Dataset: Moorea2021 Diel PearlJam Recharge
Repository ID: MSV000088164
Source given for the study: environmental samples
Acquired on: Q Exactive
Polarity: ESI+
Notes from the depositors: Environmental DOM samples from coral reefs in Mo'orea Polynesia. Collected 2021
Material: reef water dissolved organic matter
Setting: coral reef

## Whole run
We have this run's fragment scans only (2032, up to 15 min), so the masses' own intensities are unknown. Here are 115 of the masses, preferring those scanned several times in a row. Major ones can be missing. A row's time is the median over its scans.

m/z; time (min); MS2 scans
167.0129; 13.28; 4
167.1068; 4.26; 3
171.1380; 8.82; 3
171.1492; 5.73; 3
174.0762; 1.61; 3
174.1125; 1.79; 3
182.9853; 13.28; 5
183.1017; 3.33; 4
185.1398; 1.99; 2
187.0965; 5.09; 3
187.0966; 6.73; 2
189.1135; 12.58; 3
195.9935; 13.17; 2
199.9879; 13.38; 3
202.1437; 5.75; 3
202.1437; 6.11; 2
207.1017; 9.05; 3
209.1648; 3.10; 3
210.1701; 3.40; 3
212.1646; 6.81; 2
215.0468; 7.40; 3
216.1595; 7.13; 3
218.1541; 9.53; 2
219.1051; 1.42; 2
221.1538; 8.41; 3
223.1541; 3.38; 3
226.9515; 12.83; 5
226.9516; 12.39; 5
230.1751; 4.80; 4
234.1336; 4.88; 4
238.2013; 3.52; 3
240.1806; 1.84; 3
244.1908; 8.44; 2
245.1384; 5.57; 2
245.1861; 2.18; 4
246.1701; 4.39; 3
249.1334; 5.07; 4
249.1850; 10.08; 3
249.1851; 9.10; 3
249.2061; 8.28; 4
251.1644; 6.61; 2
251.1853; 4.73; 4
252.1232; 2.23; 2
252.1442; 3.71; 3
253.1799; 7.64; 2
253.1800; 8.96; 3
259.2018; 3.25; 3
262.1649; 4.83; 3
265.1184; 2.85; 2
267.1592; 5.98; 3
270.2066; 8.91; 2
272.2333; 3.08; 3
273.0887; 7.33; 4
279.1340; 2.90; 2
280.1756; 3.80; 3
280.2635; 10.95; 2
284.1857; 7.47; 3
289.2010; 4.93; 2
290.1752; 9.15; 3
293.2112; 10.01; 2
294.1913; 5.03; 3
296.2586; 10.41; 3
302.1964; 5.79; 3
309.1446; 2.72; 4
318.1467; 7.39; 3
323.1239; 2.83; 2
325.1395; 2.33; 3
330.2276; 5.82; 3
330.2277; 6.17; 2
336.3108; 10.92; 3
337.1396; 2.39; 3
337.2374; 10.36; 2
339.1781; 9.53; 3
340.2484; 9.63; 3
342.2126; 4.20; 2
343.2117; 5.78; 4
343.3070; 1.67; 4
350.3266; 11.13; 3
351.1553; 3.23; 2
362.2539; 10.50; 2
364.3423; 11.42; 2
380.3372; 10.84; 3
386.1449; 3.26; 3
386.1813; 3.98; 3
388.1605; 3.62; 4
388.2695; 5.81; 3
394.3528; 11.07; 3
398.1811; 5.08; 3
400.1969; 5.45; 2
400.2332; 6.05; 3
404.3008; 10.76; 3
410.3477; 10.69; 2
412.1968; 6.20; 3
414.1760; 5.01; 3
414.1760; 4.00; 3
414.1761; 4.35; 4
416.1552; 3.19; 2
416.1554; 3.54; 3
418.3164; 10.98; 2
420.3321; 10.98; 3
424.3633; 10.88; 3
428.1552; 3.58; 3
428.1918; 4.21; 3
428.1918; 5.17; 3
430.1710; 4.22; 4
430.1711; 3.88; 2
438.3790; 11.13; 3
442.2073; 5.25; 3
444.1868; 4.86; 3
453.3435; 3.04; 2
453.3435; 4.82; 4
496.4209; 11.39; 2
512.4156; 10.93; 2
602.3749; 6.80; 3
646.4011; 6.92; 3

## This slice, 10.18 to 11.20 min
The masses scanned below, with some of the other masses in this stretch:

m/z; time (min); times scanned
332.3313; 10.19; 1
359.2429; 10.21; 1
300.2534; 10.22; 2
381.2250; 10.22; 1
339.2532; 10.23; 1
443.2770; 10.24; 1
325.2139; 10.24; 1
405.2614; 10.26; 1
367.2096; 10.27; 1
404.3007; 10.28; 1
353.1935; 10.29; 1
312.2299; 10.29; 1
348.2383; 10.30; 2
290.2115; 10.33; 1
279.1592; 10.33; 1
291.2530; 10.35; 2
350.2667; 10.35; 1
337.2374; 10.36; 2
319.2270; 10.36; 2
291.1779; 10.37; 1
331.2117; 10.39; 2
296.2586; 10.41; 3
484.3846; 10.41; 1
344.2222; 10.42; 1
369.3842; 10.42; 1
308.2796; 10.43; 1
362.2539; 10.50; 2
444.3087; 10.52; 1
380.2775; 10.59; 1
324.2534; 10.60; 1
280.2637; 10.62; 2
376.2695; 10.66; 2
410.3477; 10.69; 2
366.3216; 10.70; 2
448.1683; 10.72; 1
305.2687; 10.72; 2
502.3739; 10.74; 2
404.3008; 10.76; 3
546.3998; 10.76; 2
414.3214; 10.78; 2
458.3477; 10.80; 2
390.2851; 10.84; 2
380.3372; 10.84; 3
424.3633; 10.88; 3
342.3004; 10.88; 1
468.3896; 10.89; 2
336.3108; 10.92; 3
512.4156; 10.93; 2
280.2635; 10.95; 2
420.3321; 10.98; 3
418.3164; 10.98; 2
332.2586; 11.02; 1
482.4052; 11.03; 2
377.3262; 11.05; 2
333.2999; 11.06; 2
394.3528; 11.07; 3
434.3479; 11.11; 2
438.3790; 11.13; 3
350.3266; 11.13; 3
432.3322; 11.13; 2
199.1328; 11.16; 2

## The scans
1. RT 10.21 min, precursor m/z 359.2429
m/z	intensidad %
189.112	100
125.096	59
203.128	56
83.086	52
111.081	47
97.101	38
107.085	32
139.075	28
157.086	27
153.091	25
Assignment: Ion formula C19H35O6+; adduct and structure open.
Fragment ions: 83.086 = C6H11+ | 97.101 = C7H13+ | 107.085 = C8H11+ | 111.081 = C7H11O+ | 125.096 = C8H13O+ | 139.075 = C8H11O2+ | 153.091 = C9H13O2+ | 157.086 = C8H13O3+ | 189.112 = C9H17O4+ | 203.128 = C10H19O4+

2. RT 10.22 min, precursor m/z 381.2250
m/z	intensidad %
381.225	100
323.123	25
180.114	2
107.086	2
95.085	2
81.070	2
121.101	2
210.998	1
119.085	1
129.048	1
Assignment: Ion formula C19H34NaO6+; adduct and structure open. Another ion of the same compound would help confirm this.

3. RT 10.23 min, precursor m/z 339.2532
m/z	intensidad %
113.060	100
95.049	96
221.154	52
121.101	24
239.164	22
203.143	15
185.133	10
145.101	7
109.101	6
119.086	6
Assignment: Ion C20H35O4+, likely [M+H]+ of C20H34O4; structure open.
Fragment ions: 95.049 = C6H7O+ | 109.101 = C8H13+ | 113.060 = C6H9O2+ | 119.086 = C9H11+ | 121.101 = C9H13+ | 145.101 = C11H13+ | 185.133 = C14H17+ | 221.154 = C14H21O2+ | 239.164 = C14H23O3+

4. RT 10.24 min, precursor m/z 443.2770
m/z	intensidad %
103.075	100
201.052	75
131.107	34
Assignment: Tentative composition C20H44O8P+.
Fragment ions: 103.075 = C5H11O2+ | 131.107 = C7H15O2+ | 201.052 = C5H14O6P+

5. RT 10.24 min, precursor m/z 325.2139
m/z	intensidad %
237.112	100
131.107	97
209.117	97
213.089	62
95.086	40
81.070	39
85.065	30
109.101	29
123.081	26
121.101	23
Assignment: By mass alone: 131.107 C7H15O2+, 123.081 C8H11O+, 121.101 C9H13+, 109.101 C8H13+, 95.086 C7H11+, 85.065 C5H9O+, 81.070 C6H9+.

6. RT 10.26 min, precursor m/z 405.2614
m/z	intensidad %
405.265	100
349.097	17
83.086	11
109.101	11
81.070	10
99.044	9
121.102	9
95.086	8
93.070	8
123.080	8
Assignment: By mass alone: 123.080 C8H11O+, 109.101 C8H13+, 99.044 C5H7O2+, 95.086 C7H11+, 93.070 C7H9+, 83.086 C6H11+, 81.070 C6H9+.

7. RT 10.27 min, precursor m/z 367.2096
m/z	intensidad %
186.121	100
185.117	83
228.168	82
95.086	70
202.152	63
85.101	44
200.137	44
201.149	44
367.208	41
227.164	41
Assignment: Tentative composition C18H32NaO6+. Another ion of the same compound would help confirm this.
Fragment ions: 85.101 = C6H13+ | 95.086 = C7H11+ | 185.117 = C10H17O3+ | 201.149 = C11H21O3+ | 227.164 = C13H23O3+ | 367.208 = C18H32NaO6+ precursor

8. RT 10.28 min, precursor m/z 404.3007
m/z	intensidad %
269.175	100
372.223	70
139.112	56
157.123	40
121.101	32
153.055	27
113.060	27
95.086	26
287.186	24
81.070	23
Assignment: Tentative composition C21H42NO6+. This scan alone may not settle the call.
Fragment ions: 81.070 = C6H9+ | 95.086 = C7H11+ | 113.060 = C6H9O2+ | 121.101 = C9H13+ | 139.112 = C9H15O+ | 153.055 = C8H9O3+ | 157.123 = C9H17O2+ | 287.186 = C15H27O5+

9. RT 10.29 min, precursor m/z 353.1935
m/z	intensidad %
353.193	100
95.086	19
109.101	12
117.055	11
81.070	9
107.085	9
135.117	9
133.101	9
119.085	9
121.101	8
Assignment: Tentative composition C17H30NaO6+. Another ion of the same compound would help confirm this.
Fragment ions: 81.070 = C6H9+ | 95.086 = C7H11+ | 107.085 = C8H11+ | 109.101 = C8H13+ | 117.055 = C5H9O3+ | 119.085 = C9H11+ | 121.101 = C9H13+ | 133.101 = C10H13+ | 135.117 = C10H15+ | 353.193 = C17H30NaO6+ precursor

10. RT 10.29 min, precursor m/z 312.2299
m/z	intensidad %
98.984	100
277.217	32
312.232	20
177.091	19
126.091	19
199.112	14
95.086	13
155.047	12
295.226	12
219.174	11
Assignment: Tentative composition C14H35NO4P+.
Fragment ions: 95.086 = C7H11+ | 98.984 = H4O4P+ | 155.047 = C4H12O4P+ | 312.232 = C14H35NO4P+ precursor

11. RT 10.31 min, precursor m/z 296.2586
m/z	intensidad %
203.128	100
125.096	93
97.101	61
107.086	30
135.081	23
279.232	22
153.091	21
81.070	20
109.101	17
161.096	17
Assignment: Ion formula C18H34NO2+; adduct and structure open.
Fragment ions: 81.070 = C6H9+ | 97.101 = C7H13+ | 107.086 = C8H11+ | 109.101 = C8H13+ | 125.096 = C8H13O+ | 135.081 = C9H11O+ | 153.091 = C9H13O2+ | 161.096 = C11H13O+ | 279.232 = C18H31O2+

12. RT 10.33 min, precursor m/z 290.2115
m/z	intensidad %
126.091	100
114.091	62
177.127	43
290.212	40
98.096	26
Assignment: Tentative composition C18H28NO2+.
Fragment ions: 98.096 = C6H12N+ | 114.091 = C6H12NO+ | 126.091 = C7H12NO+ | 177.127 = C12H17O+ | 290.212 = C18H28NO2+ precursor

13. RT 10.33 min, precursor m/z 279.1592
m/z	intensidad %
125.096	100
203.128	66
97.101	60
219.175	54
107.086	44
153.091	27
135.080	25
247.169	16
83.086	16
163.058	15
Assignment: Tentatively 1-O-methyl 9-O-phenyl nonanedioate, COC(=O)CCCCCCCC(=O)Oc1ccccc1 or a related isomer (C16H22O4, [M+H]+).
Ranked candidates for C16H22O4 [M+H]+: 1-O-methyl 9-O-phenyl nonanedioate, COC(=O)CCCCCCCC(=O)Oc1ccccc1 30% | none of these 70%
Fragment ions: 83.086 = C6H11+ | 97.101 = C7H13+ | 107.086 = C8H11+ | 125.096 = C8H13O+ | 135.080 = C9H11O+ | 153.091 = C9H13O2+ | 203.128 = C10H19O4+

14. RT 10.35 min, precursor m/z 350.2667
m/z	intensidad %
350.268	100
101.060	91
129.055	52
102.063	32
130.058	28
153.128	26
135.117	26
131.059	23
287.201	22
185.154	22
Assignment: Tentative composition C19H37NNaO3+. Another ion of the same compound would help confirm this.
Fragment ions: 101.060 = C5H9O2+ | 129.055 = C6H9O3+ | 135.117 = C10H15+ | 153.128 = C10H17O+ | 185.154 = C11H21O2+ | 350.268 = C19H37NNaO3+ precursor

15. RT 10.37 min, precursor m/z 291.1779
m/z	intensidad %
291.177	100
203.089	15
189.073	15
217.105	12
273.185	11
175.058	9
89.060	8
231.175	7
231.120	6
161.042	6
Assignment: Tentative composition C18H27OS+. This scan alone may not settle the call.
Fragment ions: 161.042 = C10H9S+ | 175.058 = C11H11S+ | 189.073 = C12H13S+ | 203.089 = C13H15S+ | 217.105 = C14H17S+ | 231.120 = C15H19S+ | 231.175 = C16H23O+ | 291.177 = C18H27OS+ precursor

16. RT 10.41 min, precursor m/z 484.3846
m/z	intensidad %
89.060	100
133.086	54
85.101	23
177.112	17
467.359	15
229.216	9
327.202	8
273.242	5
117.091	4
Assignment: Tentatively CCCCCCCCCCOCCOCCOCCOCCOCCOCCOCCO or a related isomer (C24H50O8, [M+NH4]+).
Fragment ions: 85.101 = C6H13+ | 89.060 = C4H9O2+ | 117.091 = C6H13O2+ | 133.086 = C6H13O3+ | 177.112 = C8H17O4+ | 229.216 = C14H29O2+ | 327.202 = C14H31O8+ | 467.359 = C24H51O8+

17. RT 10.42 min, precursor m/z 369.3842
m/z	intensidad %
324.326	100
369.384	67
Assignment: Likely Stearamidopropyl dimethylamine, CCCCCCCCCCCCCCCCCC(=O)NCCCN(C)C or a close isomer (C23H48N2O, [M+H]+). Likely class: Fatty Acyls.
Fragment ions: 324.326 = C21H42NO+ | 369.384 = C23H49N2O+ precursor

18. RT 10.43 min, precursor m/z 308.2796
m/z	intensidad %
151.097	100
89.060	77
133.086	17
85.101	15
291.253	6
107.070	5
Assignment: Tentatively 2-[2-(2-decoxyethoxy)ethoxy]ethanol, CCCCCCCCCCOCCOCCOCCO or a related isomer (C16H34O4, [M+NH4]+). Likely class: Organooxygen compounds.
Fragment ions: 85.101 = C6H13+ | 107.070 = C4H11O3+ | 151.097 = C6H15O4+ | 291.253 = C16H35O4+

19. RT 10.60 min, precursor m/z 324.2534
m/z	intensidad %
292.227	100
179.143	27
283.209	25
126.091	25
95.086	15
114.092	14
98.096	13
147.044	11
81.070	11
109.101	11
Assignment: Ion formula C19H34NO3+; adduct and structure open.
Fragment ions: 81.070 = C6H9+ | 95.086 = C7H11+ | 98.096 = C6H12N+ | 109.101 = C8H13+ | 114.092 = C6H12NO+ | 126.091 = C7H12NO+ | 147.044 = C9H7O2+ | 179.143 = C12H19O+ | 292.227 = C18H30NO2+

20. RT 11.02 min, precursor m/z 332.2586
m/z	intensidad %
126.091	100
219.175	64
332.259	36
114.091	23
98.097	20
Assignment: Ion C21H34NO2+, likely [M+H]+ of C21H33NO2; structure open.
Ranked candidates for C21H33NO2 [M+H]+: 1-[(3,5-ditert-butyl-4-hydroxyphenyl)methyl]azepan-2-one, CC(C)(C)c1cc(CN2CCCCCC2=O)cc(C(C)(C)C)c1O 41% | none of these 59%
Fragment ions: 98.097 = C6H12N+ | 114.091 = C6H12NO+ | 126.091 = C7H12NO+ | 219.175 = C15H23O+ | 332.259 = C21H34NO2+ precursor

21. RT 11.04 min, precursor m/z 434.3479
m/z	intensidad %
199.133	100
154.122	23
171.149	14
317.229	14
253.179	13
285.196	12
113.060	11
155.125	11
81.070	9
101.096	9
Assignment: Tentative composition C23H48NO6+. This scan alone may not settle the call.
Fragment ions: 81.070 = C6H9+ | 101.096 = C6H13O+ | 113.060 = C6H9O2+ | 154.122 = C9H16NO+ | 199.133 = C11H19O3+

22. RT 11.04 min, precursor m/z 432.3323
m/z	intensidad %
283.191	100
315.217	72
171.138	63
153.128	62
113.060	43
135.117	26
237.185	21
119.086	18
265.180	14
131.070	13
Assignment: Ion C23H46NO6+, likely [M+NH4]+ of C23H42O6; structure open.
Fragment ions: 113.060 = C6H9O2+ | 119.086 = C9H11+ | 131.070 = C6H11O3+ | 135.117 = C10H15+ | 153.128 = C10H17O+ | 171.138 = C10H19O2+ | 237.185 = C15H25O2+ | 315.217 = C17H31O5+

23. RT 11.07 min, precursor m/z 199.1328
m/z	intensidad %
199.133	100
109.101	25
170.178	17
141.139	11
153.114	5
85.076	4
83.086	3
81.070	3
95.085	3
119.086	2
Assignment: Tentative composition C11H19O3+. May be an in-source fragment.

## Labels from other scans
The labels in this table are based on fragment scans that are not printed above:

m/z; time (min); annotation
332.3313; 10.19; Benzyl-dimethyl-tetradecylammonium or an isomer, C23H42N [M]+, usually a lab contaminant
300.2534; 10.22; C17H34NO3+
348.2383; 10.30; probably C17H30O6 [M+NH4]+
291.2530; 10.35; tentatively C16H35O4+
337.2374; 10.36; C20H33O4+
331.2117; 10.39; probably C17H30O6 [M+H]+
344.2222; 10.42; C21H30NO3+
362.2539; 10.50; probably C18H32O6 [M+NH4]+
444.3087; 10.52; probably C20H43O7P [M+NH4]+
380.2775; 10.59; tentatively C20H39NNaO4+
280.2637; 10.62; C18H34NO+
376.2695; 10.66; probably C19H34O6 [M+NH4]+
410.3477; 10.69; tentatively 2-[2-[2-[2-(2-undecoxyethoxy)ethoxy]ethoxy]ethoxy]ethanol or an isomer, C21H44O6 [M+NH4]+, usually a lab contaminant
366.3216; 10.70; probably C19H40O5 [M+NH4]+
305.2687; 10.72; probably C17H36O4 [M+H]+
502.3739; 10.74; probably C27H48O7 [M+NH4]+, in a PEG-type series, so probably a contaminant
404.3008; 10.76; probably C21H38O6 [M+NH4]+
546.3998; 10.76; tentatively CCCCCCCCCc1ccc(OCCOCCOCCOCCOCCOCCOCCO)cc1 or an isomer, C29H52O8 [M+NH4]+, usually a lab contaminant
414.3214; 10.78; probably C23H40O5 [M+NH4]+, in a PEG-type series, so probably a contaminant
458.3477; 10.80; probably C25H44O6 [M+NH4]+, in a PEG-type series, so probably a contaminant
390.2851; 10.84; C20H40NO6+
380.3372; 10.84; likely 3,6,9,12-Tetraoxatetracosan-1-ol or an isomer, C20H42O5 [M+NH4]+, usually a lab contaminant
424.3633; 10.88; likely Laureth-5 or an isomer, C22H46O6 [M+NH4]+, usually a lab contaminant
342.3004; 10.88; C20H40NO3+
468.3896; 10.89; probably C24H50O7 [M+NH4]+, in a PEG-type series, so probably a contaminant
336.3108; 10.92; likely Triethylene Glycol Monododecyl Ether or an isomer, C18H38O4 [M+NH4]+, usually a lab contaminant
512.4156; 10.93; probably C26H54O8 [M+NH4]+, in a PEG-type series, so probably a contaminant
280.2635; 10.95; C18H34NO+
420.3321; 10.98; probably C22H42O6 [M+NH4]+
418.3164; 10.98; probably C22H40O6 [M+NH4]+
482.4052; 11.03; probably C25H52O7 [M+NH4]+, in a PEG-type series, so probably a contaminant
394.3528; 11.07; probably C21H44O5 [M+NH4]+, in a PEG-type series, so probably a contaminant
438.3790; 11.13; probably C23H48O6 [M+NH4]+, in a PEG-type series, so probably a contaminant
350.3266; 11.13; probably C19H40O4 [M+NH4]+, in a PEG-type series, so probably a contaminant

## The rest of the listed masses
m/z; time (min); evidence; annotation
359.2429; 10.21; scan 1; C19H35O6+
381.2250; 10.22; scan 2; probably C19H34NaO6+
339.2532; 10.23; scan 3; probably C20H34O4 [M+H]+
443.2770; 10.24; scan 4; tentatively C20H44O8P+
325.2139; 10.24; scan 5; unlabelled
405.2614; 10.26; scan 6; unlabelled
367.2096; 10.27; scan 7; tentatively C18H32NaO6+
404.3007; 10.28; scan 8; tentatively C21H42NO6+
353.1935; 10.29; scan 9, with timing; probably [M+Na]+ of the molecule that gives 348.2383 (C17H30O6)
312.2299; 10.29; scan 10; tentatively C14H35NO4P+
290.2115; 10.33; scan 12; tentatively C18H28NO2+
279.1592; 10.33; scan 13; tentatively 1-O-methyl 9-O-phenyl nonanedioate or an isomer, C16H22O4 [M+H]+
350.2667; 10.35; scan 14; tentatively C19H37NNaO3+
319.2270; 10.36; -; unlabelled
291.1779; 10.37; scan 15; tentatively C18H27OS+
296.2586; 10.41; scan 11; C18H34NO2+
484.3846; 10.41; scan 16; tentatively CCCCCCCCCCOCCOCCOCCOCCOCCOCCOCCO or an isomer, C24H50O8 [M+NH4]+, usually a lab contaminant
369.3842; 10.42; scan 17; likely Stearamidopropyl dimethylamine or an isomer, C23H48N2O [M+H]+, usually a lab contaminant
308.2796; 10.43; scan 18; tentatively 2-[2-(2-decoxyethoxy)ethoxy]ethanol or an isomer, C16H34O4 [M+NH4]+, usually a lab contaminant
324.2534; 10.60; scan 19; C19H34NO3+
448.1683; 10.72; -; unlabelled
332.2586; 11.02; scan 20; probably C21H33NO2 [M+H]+
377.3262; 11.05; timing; probably [M+H]+ of the molecule that gives 394.3528 (C21H44O5), in a PEG-type series, so probably a contaminant
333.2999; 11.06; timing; probably [M+H]+ of the molecule that gives 350.3266 (C19H40O4), in a PEG-type series, so probably a contaminant
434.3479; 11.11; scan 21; tentatively C23H48NO6+
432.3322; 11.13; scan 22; probably C23H42O6 [M+NH4]+
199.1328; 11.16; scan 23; tentatively C11H19O3+

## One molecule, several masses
- At 10.30 min, 2 masses probably come from one molecule, C17H30O6: 348.2383 [M+NH4]+ and 353.1935 [M+Na]+.
- At 11.07 min, 2 masses probably come from one molecule, C21H44O5, in a PEG-type series, so probably a contaminant: 394.3528 [M+NH4]+ and 377.3262 [M+H]+.
- At 11.13 min, 2 masses probably come from one molecule, C19H40O4, in a PEG-type series, so probably a contaminant: 350.3266 [M+NH4]+ and 333.2999 [M+H]+.